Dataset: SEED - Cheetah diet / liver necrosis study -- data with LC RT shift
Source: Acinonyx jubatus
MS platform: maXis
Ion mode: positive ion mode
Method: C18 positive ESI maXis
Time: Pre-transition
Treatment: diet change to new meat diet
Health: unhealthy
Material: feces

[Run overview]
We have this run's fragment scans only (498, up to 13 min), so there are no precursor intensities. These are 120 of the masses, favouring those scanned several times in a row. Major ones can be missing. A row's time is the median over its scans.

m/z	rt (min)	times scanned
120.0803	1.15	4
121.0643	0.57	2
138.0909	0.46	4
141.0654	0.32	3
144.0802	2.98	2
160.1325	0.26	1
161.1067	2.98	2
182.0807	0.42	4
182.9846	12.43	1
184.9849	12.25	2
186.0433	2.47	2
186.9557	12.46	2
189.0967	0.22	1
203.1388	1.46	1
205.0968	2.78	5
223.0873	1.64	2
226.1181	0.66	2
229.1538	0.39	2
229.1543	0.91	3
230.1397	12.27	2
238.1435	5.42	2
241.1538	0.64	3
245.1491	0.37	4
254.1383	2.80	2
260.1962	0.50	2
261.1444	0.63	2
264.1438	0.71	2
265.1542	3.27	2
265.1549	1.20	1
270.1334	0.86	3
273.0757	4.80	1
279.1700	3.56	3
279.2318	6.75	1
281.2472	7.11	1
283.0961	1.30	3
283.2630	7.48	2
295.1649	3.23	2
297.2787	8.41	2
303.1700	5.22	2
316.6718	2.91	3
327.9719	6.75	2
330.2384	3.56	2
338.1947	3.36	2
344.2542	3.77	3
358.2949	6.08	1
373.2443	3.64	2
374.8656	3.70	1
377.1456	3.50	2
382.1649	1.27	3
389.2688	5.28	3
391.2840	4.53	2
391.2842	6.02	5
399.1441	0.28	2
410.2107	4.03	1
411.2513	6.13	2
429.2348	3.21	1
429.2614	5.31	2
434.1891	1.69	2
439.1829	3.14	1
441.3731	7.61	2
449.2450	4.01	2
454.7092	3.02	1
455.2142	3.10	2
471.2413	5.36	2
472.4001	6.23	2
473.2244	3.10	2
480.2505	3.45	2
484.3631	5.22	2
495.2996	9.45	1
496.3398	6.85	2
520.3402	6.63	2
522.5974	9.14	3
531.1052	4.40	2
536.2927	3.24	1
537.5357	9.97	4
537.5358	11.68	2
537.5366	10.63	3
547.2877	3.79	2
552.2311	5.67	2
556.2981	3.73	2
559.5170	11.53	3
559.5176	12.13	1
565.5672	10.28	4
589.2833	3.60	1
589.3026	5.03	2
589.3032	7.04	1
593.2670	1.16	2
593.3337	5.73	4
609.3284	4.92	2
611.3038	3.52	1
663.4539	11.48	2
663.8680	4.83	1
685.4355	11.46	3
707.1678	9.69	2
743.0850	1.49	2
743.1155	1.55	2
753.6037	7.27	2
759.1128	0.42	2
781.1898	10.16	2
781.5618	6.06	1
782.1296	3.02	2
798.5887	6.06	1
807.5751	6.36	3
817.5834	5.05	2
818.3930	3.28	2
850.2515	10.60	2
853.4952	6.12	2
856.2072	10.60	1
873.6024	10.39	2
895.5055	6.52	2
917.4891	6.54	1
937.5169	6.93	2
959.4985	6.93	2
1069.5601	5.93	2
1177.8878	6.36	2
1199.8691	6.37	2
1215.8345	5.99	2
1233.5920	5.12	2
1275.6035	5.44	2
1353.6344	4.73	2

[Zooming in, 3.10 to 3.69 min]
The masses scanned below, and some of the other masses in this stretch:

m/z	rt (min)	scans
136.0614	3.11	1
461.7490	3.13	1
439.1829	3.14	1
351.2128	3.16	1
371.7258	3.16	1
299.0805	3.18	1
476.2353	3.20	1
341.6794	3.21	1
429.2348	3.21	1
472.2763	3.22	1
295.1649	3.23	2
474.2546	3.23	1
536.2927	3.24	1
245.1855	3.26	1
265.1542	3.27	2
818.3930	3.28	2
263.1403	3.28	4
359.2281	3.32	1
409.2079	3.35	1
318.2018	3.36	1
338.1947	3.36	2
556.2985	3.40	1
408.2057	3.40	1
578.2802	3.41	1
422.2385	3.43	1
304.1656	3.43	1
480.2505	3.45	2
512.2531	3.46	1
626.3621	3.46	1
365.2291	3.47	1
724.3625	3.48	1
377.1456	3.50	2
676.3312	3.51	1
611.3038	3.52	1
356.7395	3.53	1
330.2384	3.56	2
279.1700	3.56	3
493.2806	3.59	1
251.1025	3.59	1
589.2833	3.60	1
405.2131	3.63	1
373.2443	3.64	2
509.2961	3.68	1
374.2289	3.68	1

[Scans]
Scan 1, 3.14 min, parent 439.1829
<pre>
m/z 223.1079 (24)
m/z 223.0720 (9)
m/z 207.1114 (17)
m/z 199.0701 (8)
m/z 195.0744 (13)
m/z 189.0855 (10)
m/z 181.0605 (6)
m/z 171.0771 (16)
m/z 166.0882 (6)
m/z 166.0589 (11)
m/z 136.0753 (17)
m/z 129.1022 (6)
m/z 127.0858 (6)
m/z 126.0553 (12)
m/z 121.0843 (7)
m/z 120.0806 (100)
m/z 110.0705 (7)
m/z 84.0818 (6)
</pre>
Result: C19H27N4O8+; most likely C19H26N4O8 as [M+H]+. No structure assigned. Likely class: Polypeptides.
Candidates for C19H26N4O8 [M+H]+, with the chance of each: NC(CCC(=O)O)C(=O)NC(CO)C(=O)NC(Cc1ccccc1)C(=O)NCC(=O)O (in silico) (0.22); none of these (0.78)
Fragment ions: 110.0705 C5H8N3+; 120.0806 C8H10N+; 126.0553 C6H8NO2+; 127.0858 C6H11N2O+; 129.1022 C6H13N2O+; 136.0753 C8H10NO+; 181.0605 C8H9N2O3+; 189.0855 C7H13N2O4+; 199.0701 C8H11N2O4+; 207.1114 C11H15N2O2+; 223.0720 C10H11N2O4+; 223.1079 C11H15N2O3+

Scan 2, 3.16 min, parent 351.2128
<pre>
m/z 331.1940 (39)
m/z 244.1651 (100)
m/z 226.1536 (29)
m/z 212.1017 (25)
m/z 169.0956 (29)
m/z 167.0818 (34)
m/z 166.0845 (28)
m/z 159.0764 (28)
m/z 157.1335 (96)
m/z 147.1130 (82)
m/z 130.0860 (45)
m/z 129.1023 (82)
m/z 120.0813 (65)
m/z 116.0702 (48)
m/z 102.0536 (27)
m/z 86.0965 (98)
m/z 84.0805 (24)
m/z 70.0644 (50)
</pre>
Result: By mass alone: 157.1335 C8H17N2O+, 130.0860 C6H12NO2+, 129.1023 C6H13N2O+, 120.0813 C8H10N+, 116.0702 C5H10NO2+, 86.0965 C5H12N+, 84.0805 C5H10N+, 70.0644 C4H8N+. Possible markers: 120.0813 (phenylalanine immonium), 86.0965 (leucine or isoleucine immonium), 84.0805 (lysine or pipecolate immonium). Tentative formulas, best first: C15H31N2O7+ 0.24.

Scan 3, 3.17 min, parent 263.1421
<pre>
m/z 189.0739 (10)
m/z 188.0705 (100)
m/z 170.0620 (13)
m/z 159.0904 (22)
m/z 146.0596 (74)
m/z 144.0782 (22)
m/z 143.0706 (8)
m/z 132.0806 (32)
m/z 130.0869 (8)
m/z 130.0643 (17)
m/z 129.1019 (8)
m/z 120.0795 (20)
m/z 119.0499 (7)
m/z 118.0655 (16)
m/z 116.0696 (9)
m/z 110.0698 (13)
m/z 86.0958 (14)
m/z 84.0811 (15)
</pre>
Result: The ion is C11H23N2O3S+. A better scan would help confirm this. Some main peaks are unassigned, so the spectrum may be mixed.

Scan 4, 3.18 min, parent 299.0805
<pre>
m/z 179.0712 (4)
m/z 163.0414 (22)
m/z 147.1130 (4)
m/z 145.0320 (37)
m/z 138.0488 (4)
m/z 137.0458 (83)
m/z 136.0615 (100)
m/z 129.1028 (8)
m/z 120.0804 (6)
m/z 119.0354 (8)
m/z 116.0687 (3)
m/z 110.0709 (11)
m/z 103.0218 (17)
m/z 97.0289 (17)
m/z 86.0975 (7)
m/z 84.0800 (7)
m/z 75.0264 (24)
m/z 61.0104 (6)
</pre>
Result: The ion is C11H15N4O4S+.
Fragment ions: 61.0104 C2H5S+; 75.0264 C3H7S+; 84.0800 C5H10N+; 97.0289 C5H5O2+; 103.0218 C4H7OS+; 110.0709 C5H8N3+; 119.0354 C5H3N4+; 120.0804 C8H10N+; 137.0458 C5H5N4O+; 145.0320 C6H9O2S+; 163.0414 C6H11O3S+

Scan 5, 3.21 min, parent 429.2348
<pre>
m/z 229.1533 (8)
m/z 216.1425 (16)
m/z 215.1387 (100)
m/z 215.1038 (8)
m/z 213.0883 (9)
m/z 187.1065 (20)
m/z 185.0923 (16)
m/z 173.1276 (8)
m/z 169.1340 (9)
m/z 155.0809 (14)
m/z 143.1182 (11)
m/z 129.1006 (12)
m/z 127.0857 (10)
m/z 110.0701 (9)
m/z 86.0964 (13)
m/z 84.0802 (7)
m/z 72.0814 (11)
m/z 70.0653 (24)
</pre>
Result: C19H33N4O7+; most likely C19H32N4O7 as [M+H]+. No structure assigned.
Candidates for C19H32N4O7 [M+H]+, with the chance of each: CC(C)C(N)C(=O)NC(CC(=O)O)C(=O)N1CCCC1C(=O)NC(C(=O)O)C(C)C (in silico) (0.17); CC(C)C(NC(=O)C1CCCN1C(=O)C(NC(=O)C(N)CC(=O)O)C(C)C)C(=O)O (in silico) (0.03); none of these (0.80)
Fragment ions: 70.0653 C4H8N+; 72.0814 C4H10N+; 84.0802 C5H10N+; 86.0964 C5H12N+; 110.0701 C5H8N3+; 127.0857 C6H11N2O+; 143.1182 C7H15N2O+; 155.0809 C7H11N2O2+; 169.1340 C9H17N2O+; 173.1276 C8H17N2O2+; 185.0923 C8H13N2O3+; 187.1065 C8H15N2O3+; 215.1387 C10H19N2O3+; 229.1533 C11H21N2O3+

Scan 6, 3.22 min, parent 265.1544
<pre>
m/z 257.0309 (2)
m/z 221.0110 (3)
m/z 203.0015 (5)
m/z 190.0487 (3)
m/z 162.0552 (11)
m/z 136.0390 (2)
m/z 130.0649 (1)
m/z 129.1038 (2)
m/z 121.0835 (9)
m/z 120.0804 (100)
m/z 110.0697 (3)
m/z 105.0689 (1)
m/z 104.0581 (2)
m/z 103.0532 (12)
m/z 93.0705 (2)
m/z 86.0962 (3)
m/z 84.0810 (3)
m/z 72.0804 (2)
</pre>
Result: C14H21N2O3+; most likely C14H20N2O3 as [M+H]+. No structure assigned.
Fragment ions: 103.0532 C8H7+; 120.0804 C8H10N+; 162.0552 C9H8NO2+

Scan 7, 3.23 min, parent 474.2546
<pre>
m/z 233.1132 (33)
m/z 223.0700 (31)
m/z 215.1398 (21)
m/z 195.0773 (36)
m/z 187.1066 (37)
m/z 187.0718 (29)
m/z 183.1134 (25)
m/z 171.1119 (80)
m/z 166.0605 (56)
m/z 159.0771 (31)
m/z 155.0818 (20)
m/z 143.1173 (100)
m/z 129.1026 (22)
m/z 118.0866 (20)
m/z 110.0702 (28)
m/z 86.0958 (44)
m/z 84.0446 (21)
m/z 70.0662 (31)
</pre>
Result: Best ion formula, uncertain: C20H36N5O8+. A better scan would help confirm this.
Fragment ions: 84.0446 C4H6NO+; 86.0958 C5H12N+; 110.0702 C5H8N3+; 118.0866 C5H12NO2+; 129.1026 C6H13N2O+; 143.1173 C7H15N2O+; 155.0818 C7H11N2O2+; 166.0605 C7H8N3O2+; 171.1119 C8H15N2O2+; 183.1134 C9H15N2O2+; 187.0718 C7H11N2O4+; 187.1066 C8H15N2O3+; 215.1398 C10H19N2O3+; 223.0700 C10H11N2O4+; 233.1132 C9H17N2O5+

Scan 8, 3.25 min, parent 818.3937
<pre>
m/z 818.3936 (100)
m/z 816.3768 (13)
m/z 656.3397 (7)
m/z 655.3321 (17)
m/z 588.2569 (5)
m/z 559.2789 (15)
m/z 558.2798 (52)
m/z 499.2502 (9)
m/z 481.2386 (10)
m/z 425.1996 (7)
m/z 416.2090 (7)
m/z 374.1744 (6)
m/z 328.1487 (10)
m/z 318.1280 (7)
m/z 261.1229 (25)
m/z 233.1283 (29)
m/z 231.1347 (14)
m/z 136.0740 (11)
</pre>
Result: Best ion formula, uncertain: C38H56N7O13+.
Fragment ions: 136.0740 C6H8N4+•; 233.1283 C13H17N2O2+; 261.1229 C14H17N2O3+; 328.1487 C14H22N3O6+; 558.2798 C29H40N3O8+; 588.2569 C29H38N3O10+; 656.3397 C32H46N7O8+; 818.3936 precursor

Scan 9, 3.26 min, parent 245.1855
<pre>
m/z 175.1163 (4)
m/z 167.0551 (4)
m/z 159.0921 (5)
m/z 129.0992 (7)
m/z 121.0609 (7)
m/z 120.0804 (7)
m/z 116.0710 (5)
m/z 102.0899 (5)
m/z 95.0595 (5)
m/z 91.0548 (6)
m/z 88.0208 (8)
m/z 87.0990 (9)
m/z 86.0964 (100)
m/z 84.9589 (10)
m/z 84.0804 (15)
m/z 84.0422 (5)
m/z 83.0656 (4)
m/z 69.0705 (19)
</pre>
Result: C12H25N2O3+; most likely C12H24N2O3 as [M+H]+. No structure assigned.
Candidates for C12H24N2O3 [M+H]+, with the chance of each: Leucylleucine, CC(C)CC(N)C(=O)NC(CC(C)C)C(=O)O (0.09); H-Leu-Ile-OH, CCC(C)C(NC(=O)C(N)CC(C)C)C(=O)O (0.08); none of these (0.83)
Fragment ions: 69.0705 C5H9+; 84.0804 C5H10N+; 86.0964 C5H12N+; 91.0548 C7H7+; 95.0595 C5H7N2+; 116.0710 C5H10NO2+; 120.0804 C8H10N+; 121.0609 C3H9N2O3+

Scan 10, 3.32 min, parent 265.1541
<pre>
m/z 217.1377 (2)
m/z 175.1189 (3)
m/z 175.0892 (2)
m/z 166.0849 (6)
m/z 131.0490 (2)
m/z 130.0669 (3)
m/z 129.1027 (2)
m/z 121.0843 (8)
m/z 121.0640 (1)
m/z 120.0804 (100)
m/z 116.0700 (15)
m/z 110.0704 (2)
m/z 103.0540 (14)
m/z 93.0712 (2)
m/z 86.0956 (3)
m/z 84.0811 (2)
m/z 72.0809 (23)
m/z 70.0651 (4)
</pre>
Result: C14H21N2O3+; most likely C14H20N2O3 as [M+H]+. No structure assigned. Likely class: Carboxylic acids and derivatives.
Candidates for C14H20N2O3 [M+H]+, with the chance of each: Valylphenylalanine, CC(C)C(N)C(=O)NC(Cc1ccccc1)C(=O)O (0.10); none of these (0.90)
Fragment ions: 72.0809 C4H10N+; 103.0540 C8H7+; 116.0700 C5H10NO2+; 120.0804 C8H10N+; 166.0849 C9H12NO2+ (loss of C5H9NO)

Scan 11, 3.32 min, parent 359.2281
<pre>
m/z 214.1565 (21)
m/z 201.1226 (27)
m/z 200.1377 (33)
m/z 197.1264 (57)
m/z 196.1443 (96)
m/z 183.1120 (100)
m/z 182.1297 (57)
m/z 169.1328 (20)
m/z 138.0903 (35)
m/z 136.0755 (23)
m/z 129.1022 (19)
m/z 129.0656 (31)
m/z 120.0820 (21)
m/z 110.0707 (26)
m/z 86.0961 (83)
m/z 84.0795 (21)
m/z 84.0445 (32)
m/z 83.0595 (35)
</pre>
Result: [M+H]+ of C16H30N4O5; a weak lead is Gln-Val-Leu, CC(C)CC(NC(=O)C(NC(=O)C(N)CCC(N)=O)C(C)C)C(=O)O or something close to it.
Candidates for C16H30N4O5 [M+H]+, with the chance of each: Gln-Val-Leu, CC(C)CC(NC(=O)C(NC(=O)C(N)CCC(N)=O)C(C)C)C(=O)O (0.33); Gln-Val-Ile, CCC(C)C(NC(=O)C(NC(=O)C(N)CCC(N)=O)C(C)C)C(=O)O (0.12); none of these (0.55)
Fragment ions: 83.0595 C4H7N2+; 84.0445 C4H6NO+; 86.0961 C5H12N+; 110.0707 C5H8N3+; 129.0656 C5H9N2O2+; 129.1022 C6H13N2O+; 136.0755 C8H10NO+; 138.0903 C8H12NO+; 169.1328 C9H17N2O+; 183.1120 C9H15N2O2+; 196.1443 C10H18N3O+; 200.1377 C9H18N3O2+; 201.1226 C9H17N2O3+

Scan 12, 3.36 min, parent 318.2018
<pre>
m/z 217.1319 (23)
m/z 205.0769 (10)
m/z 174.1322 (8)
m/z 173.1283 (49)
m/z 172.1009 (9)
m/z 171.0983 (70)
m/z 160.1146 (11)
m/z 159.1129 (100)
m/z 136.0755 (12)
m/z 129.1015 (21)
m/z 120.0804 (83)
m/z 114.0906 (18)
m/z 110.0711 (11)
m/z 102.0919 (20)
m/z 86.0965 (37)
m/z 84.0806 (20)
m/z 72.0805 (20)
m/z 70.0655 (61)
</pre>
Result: C14H28N3O5+; most likely C14H27N3O5 as [M+H]+. No structure assigned.
Candidates for C14H27N3O5 [M+H]+, with the chance of each: Ser-Val-Leu, CC(C)CC(NC(=O)C(NC(=O)C(N)CO)C(C)C)C(=O)O (0.08); Ser-Val-Ile, CCC(C)C(NC(=O)C(NC(=O)C(N)CO)C(C)C)C(=O)O (0.06); Ser-Leu-Val, CC(C)CC(NC(=O)C(N)CO)C(=O)NC(C(=O)O)C(C)C (0.04); none of these (0.82)
Fragment ions: 70.0655 C4H8N+; 72.0805 C4H10N+; 84.0806 C5H10N+; 86.0965 C5H12N+; 102.0919 C5H12NO+; 110.0711 C5H8N3+; 114.0906 C6H12NO+; 120.0804 C8H10N+; 129.1015 C6H13N2O+; 136.0755 C8H10NO+; 159.1129 C7H15N2O2+; 173.1283 C8H17N2O2+; 217.1319 C13H17N2O+

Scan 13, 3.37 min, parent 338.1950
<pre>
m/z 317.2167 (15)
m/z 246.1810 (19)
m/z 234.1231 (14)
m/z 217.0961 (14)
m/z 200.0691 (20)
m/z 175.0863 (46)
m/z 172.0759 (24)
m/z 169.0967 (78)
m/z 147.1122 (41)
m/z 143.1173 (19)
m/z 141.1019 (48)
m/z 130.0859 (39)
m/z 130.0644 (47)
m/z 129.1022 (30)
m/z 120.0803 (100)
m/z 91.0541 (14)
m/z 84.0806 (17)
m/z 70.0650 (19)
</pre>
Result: By mass alone: 147.1122 C6H15N2O2+, 130.0644 C9H8N+, 129.1022 C6H13N2O+, 120.0803 C8H10N+, 91.0541 C7H7+, 84.0806 C5H10N+, 70.0650 C4H8N+. Possible markers: 130.0644 (indole methylene), 120.0803 (phenylalanine immonium), 84.0806 (lysine or pipecolate immonium).

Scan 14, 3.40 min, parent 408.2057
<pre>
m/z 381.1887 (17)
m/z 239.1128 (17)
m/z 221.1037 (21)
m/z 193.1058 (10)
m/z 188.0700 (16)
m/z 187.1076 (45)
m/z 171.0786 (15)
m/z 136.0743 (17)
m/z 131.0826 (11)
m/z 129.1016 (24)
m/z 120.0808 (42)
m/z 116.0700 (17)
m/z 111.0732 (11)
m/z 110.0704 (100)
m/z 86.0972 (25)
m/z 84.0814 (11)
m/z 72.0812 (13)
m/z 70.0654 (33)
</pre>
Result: By mass alone: 120.0808 C8H10N+, 116.0700 C5H10NO2+, 110.0704 C5H8N3+, 86.0972 C5H12N+, 84.0814 C5H10N+, 72.0812 C4H10N+, 70.0654 C4H8N+. Possible markers: 120.0808 (phenylalanine immonium), 110.0704 (histidine immonium), 86.0972 (leucine or isoleucine immonium).

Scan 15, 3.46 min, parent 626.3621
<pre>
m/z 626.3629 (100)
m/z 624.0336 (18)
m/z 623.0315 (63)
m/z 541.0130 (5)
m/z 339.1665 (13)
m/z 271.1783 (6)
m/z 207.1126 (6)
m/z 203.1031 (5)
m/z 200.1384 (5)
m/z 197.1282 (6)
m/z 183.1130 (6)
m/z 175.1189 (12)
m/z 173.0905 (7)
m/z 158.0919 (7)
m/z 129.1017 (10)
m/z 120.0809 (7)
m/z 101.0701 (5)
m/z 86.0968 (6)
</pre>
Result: By mass alone: 120.0809 C8H10N+, 101.0701 C4H9N2O+, 86.0968 C5H12N+.

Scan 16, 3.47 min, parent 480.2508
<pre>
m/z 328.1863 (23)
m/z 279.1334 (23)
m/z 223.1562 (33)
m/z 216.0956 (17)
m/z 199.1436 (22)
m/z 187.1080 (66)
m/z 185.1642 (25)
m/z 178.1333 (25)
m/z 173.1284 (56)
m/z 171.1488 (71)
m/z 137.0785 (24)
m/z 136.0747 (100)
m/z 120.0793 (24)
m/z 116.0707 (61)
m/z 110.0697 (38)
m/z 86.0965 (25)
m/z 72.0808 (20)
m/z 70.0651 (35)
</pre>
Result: By mass alone: 116.0707 C5H10NO2+, 86.0965 C5H12N+, 72.0808 C4H10N+, 70.0651 C4H8N+. Possible markers: 86.0965 (leucine or isoleucine immonium), 70.0651 (proline immonium).

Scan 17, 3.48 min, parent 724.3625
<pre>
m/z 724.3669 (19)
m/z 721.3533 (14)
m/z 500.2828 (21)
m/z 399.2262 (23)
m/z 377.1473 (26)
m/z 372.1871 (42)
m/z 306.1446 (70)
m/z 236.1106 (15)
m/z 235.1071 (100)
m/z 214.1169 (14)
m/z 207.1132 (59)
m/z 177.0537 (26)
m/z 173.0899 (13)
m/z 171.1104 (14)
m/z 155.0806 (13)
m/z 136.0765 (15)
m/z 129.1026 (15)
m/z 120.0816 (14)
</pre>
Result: C40H47FN7O5+ fits the precursor's mass; [M+H]+ of C40H46FN7O5. Structure not assigned.
Fragment ions: 120.0816 C5H11FNO+; 129.1026 C6H13N2O+; 136.0765 C5H11FNO2+; 155.0806 C7H11N2O2+; 372.1871 C24H23FN3+; 724.3669 precursor

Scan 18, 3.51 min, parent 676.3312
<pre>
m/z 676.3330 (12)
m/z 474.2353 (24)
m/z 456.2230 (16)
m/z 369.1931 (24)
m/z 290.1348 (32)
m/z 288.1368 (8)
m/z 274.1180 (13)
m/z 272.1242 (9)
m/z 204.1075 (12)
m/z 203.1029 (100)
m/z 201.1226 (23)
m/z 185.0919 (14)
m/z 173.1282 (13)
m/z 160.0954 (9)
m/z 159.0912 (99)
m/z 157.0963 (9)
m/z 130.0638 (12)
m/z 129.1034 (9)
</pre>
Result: C31H46N7O10+; most likely C31H45N7O10 as [M+H]+. No structure assigned. Likely class: Polypeptides.
Candidates for C31H45N7O10 [M+H]+, with the chance of each: CC(C)C(N)C(=O)NC(C(=O)NC(Cc1c[nH]c2ccccc12)C(=O)NC(CO)C(=O)N1CCCC1C(=O)NC(CO)C(=O)O)C(C)O (in silico) (0.19); none of these (0.81)
Fragment ions: 157.0963 C7H13N2O2+; 159.0912 C10H11N2+; 173.1282 C8H17N2O2+; 185.0919 C8H13N2O3+; 201.1226 C9H17N2O3+; 274.1180 C14H16N3O3+; 288.1368 C20H18NO+; 676.3330 precursor

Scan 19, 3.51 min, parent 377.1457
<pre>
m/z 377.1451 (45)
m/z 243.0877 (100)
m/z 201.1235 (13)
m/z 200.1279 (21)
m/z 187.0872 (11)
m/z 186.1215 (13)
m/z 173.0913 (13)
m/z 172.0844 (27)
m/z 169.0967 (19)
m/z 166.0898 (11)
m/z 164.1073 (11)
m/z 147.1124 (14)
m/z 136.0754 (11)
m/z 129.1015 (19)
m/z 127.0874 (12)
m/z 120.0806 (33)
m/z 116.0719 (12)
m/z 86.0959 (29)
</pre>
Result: [M+H]+ of C17H20N4O6; best candidate, uncertain: Riboflavin, Cc1cc2nc3c(=O)[nH]c(=O)nc-3n(CC(O)C(O)C(O)CO)c2cc1C.
Candidates for C17H20N4O6 [M+H]+, with the chance of each: Riboflavin, Cc1cc2nc3c(=O)[nH]c(=O)nc-3n(CC(O)C(O)C(O)CO)c2cc1C (0.58); Cc1ccc2c(nc3c(=O)[nH]c(=O)nc-3n2CC(O)C(O)C(O)CO)c1C (0.11); none of these (0.31)
Fragment ions: 86.0959 C5H12N+; 120.0806 C8H10N+; 129.1015 C6H13N2O+; 136.0754 C8H10NO+; 147.1124 C6H15N2O2+; 164.1073 C10H14NO+; 169.0967 C8H13N2O2+; 173.0913 C7H13N2O3+; 187.0872 C11H11N2O+; 201.1235 C9H17N2O3+; 243.0877 C12H11N4O2+; 377.1451 precursor

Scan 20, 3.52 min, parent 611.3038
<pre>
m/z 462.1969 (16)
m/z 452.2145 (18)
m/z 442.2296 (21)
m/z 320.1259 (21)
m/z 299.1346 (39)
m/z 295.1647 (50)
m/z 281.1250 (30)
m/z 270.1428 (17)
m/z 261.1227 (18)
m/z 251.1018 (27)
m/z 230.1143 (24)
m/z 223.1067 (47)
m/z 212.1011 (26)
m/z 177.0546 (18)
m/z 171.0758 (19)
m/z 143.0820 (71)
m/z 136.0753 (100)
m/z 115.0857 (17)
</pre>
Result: The ion is C27H43N6O10+.
Fragment ions: 115.0857 C5H11N2O+; 136.0753 C8H10NO+; 143.0820 C6H11N2O2+; 171.0758 C7H11N2O3+; 177.0546 C10H9O3+; 212.1011 C7H12N6O2+•; 223.1067 C11H15N2O3+; 251.1018 C12H15N2O4+; 261.1227 C14H17N2O3+; 442.2296 C19H32N5O7+; 462.1969 C21H28N5O7+

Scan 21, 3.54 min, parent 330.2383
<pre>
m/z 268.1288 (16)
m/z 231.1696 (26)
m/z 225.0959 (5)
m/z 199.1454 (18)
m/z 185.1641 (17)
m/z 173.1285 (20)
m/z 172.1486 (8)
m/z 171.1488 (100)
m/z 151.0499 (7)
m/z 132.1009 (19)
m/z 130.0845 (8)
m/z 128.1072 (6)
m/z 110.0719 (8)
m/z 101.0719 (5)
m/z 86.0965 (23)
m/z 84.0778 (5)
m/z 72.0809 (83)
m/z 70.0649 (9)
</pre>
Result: C16H32N3O4+; most likely C16H31N3O4 as [M+H]+. No structure assigned.
Fragment ions: 70.0649 C4H8N+; 72.0809 C4H10N+; 86.0965 C5H12N+; 110.0719 C5H8N3+; 128.1072 C7H14NO+; 132.1009 C6H14NO2+; 151.0499 C7H7N2O2+; 171.1488 C9H19N2O+; 173.1285 C8H17N2O2+; 185.1641 C10H21N2O+; 231.1696 C11H23N2O3+ (loss of C5H9NO)

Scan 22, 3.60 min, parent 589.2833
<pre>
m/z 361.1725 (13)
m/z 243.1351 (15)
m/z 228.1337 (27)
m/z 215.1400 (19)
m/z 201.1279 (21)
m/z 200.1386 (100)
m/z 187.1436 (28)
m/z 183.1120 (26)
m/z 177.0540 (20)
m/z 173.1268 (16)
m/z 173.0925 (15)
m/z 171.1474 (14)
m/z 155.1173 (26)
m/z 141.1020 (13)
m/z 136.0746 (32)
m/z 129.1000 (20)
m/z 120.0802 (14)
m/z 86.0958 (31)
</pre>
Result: C24H41N6O11+; most likely C24H40N6O11 as [M+H]+. No structure assigned. Likely class: Carboxylic acids and derivatives. A better scan would help confirm this.
Candidates for C24H40N6O11 [M+H]+, with the chance of each: CCC(C)C(NC(=O)C(N)CC(N)=O)C(=O)NC(CC(=O)O)C(=O)NC(CC(=O)O)C(=O)NC(CC(C)C)C(=O)O (in silico) (0.06); CC(C)CC(NC(=O)C(CC(=O)O)NC(=O)C(CC(=O)O)NC(=O)C(CC(C)C)NC(=O)C(N)CC(N)=O)C(=O)O (in silico) (0.04); none of these (0.90)
Fragment ions: 86.0958 C5H12N+; 120.0802 C8H10N+; 136.0746 C8H10NO+; 141.1020 C7H13N2O+; 155.1173 C8H15N2O+; 173.0925 C7H13N2O3+; 177.0540 C10H9O3+; 183.1120 C9H15N2O2+; 187.1436 C9H19N2O2+; 200.1386 C9H18N3O2+; 201.1279 C14H17O+; 215.1400 C13H17N3+•; 228.1337 C10H18N3O3+; 243.1351 C12H15N6+

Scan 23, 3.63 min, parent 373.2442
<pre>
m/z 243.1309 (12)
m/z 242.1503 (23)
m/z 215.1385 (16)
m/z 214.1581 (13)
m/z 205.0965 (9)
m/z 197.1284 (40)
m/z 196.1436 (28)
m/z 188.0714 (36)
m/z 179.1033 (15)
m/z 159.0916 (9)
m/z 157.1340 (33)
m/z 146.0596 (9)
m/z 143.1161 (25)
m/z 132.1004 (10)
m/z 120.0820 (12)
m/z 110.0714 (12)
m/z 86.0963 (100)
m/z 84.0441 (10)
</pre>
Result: [M+H]+ of C17H32N4O5; a weak lead is Gln-Leu-Ile, CCC(C)C(NC(=O)C(CC(C)C)NC(=O)C(N)CCC(N)=O)C(=O)O or something close to it.
Fragment ions: 84.0441 C4H6NO+; 86.0963 C5H12N+; 110.0714 C5H8N3+; 146.0596 C9H8NO+; 157.1340 C8H17N2O+; 159.0916 C10H11N2+; 196.1436 C10H18N3O+; 197.1284 C10H17N2O2+; 205.0965 C11H13N2O2+; 214.1581 C15H20N+; 215.1385 C10H19N2O3+; 242.1503 C11H20N3O3+

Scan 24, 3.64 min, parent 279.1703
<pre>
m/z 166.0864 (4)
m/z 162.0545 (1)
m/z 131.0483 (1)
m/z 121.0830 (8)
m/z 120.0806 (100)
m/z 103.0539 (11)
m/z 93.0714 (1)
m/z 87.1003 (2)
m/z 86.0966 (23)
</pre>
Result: [M+H]+ of C15H22N2O3; a weak lead is H-Phe-Leu-OH, CC(C)CC(NC(=O)C(N)Cc1ccccc1)C(=O)O or something close to it.
Fragment ions: 86.0966 C5H12N+; 103.0539 C8H7+; 120.0806 C8H10N+

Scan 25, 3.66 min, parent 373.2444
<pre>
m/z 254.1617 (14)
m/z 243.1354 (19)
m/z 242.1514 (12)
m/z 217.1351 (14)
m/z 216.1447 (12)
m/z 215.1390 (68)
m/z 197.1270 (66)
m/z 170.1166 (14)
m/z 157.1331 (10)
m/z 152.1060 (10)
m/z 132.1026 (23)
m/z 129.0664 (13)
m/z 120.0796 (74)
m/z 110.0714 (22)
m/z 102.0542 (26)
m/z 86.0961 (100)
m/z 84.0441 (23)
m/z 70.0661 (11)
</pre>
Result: Best ion formula, uncertain: C17H33N4O5+.
Candidates for C17H32N4O5 [M+H]+, with the chance of each: Leu-Gln-Leu, CC(C)CC(N)C(=O)NC(CCC(N)=O)C(=O)NC(CC(C)C)C(=O)O (0.07); Leu-Gln-Ile, CCC(C)C(NC(=O)C(CCC(N)=O)NC(=O)C(N)CC(C)C)C(=O)O (0.04); CCC(C)C(NC(=O)C(NC(=O)C(N)CCC(=O)O)C(C)CC)C(N)=O (in silico) (0.03); none of these (0.86)
Fragment ions: 84.0441 C4H6NO+; 86.0961 C5H12N+; 102.0542 C4H8NO2+; 110.0714 C5H8N3+; 120.0796 C8H10N+; 129.0664 C5H9N2O2+; 152.1060 C9H14NO+; 157.1331 C8H17N2O+; 170.1166 C9H16NO2+; 197.1270 C10H17N2O2+; 215.1390 C10H19N2O3+; 243.1354 C14H17N3O+•; 254.1617 C13H22N2O3+•

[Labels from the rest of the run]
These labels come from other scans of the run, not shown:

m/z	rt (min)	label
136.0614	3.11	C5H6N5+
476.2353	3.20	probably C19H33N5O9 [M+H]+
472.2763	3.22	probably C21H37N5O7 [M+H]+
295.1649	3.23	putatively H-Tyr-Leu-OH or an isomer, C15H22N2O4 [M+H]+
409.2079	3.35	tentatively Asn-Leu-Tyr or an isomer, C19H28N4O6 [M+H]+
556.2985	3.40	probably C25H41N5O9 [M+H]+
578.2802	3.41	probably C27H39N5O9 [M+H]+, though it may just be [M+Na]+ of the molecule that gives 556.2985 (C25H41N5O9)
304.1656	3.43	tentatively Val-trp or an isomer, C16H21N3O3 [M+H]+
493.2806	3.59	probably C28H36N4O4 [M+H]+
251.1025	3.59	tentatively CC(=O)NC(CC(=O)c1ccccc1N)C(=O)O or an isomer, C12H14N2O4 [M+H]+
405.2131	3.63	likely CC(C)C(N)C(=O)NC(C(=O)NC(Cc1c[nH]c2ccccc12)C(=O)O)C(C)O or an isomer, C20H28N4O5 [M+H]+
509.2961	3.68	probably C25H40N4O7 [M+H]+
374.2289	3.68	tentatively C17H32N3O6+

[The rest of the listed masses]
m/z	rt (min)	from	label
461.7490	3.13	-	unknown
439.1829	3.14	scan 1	probably C19H26N4O8 [M+H]+
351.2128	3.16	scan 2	unknown
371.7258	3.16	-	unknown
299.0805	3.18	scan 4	C11H15N4O4S+
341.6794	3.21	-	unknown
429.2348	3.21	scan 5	probably C19H32N4O7 [M+H]+
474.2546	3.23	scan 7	tentatively C20H36N5O8+
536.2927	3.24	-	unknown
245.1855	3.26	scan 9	probably C12H24N2O3 [M+H]+
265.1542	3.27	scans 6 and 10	probably C14H20N2O3 [M+H]+
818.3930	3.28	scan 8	tentatively C38H56N7O13+
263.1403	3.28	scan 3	probably C11H23N2O3S+ (the spectrum may be mixed)
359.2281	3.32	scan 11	tentatively Gln-Val-Leu or an isomer, C16H30N4O5 [M+H]+
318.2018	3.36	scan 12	probably C14H27N3O5 [M+H]+
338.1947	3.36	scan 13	unknown
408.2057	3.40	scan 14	unknown
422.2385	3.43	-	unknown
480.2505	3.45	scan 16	unknown
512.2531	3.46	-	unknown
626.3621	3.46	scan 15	unknown
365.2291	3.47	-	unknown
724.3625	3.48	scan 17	probably C40H46FN7O5 [M+H]+
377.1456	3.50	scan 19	tentatively Riboflavin, C17H20N4O6 [M+H]+
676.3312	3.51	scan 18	probably C31H45N7O10 [M+H]+
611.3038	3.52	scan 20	C27H43N6O10+
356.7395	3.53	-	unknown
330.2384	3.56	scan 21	probably C16H31N3O4 [M+H]+
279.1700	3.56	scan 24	tentatively H-Phe-Leu-OH or an isomer, C15H22N2O3 [M+H]+
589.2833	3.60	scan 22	probably C24H40N6O11 [M+H]+
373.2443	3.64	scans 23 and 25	tentatively Gln-Leu-Ile or an isomer, C17H32N4O5 [M+H]+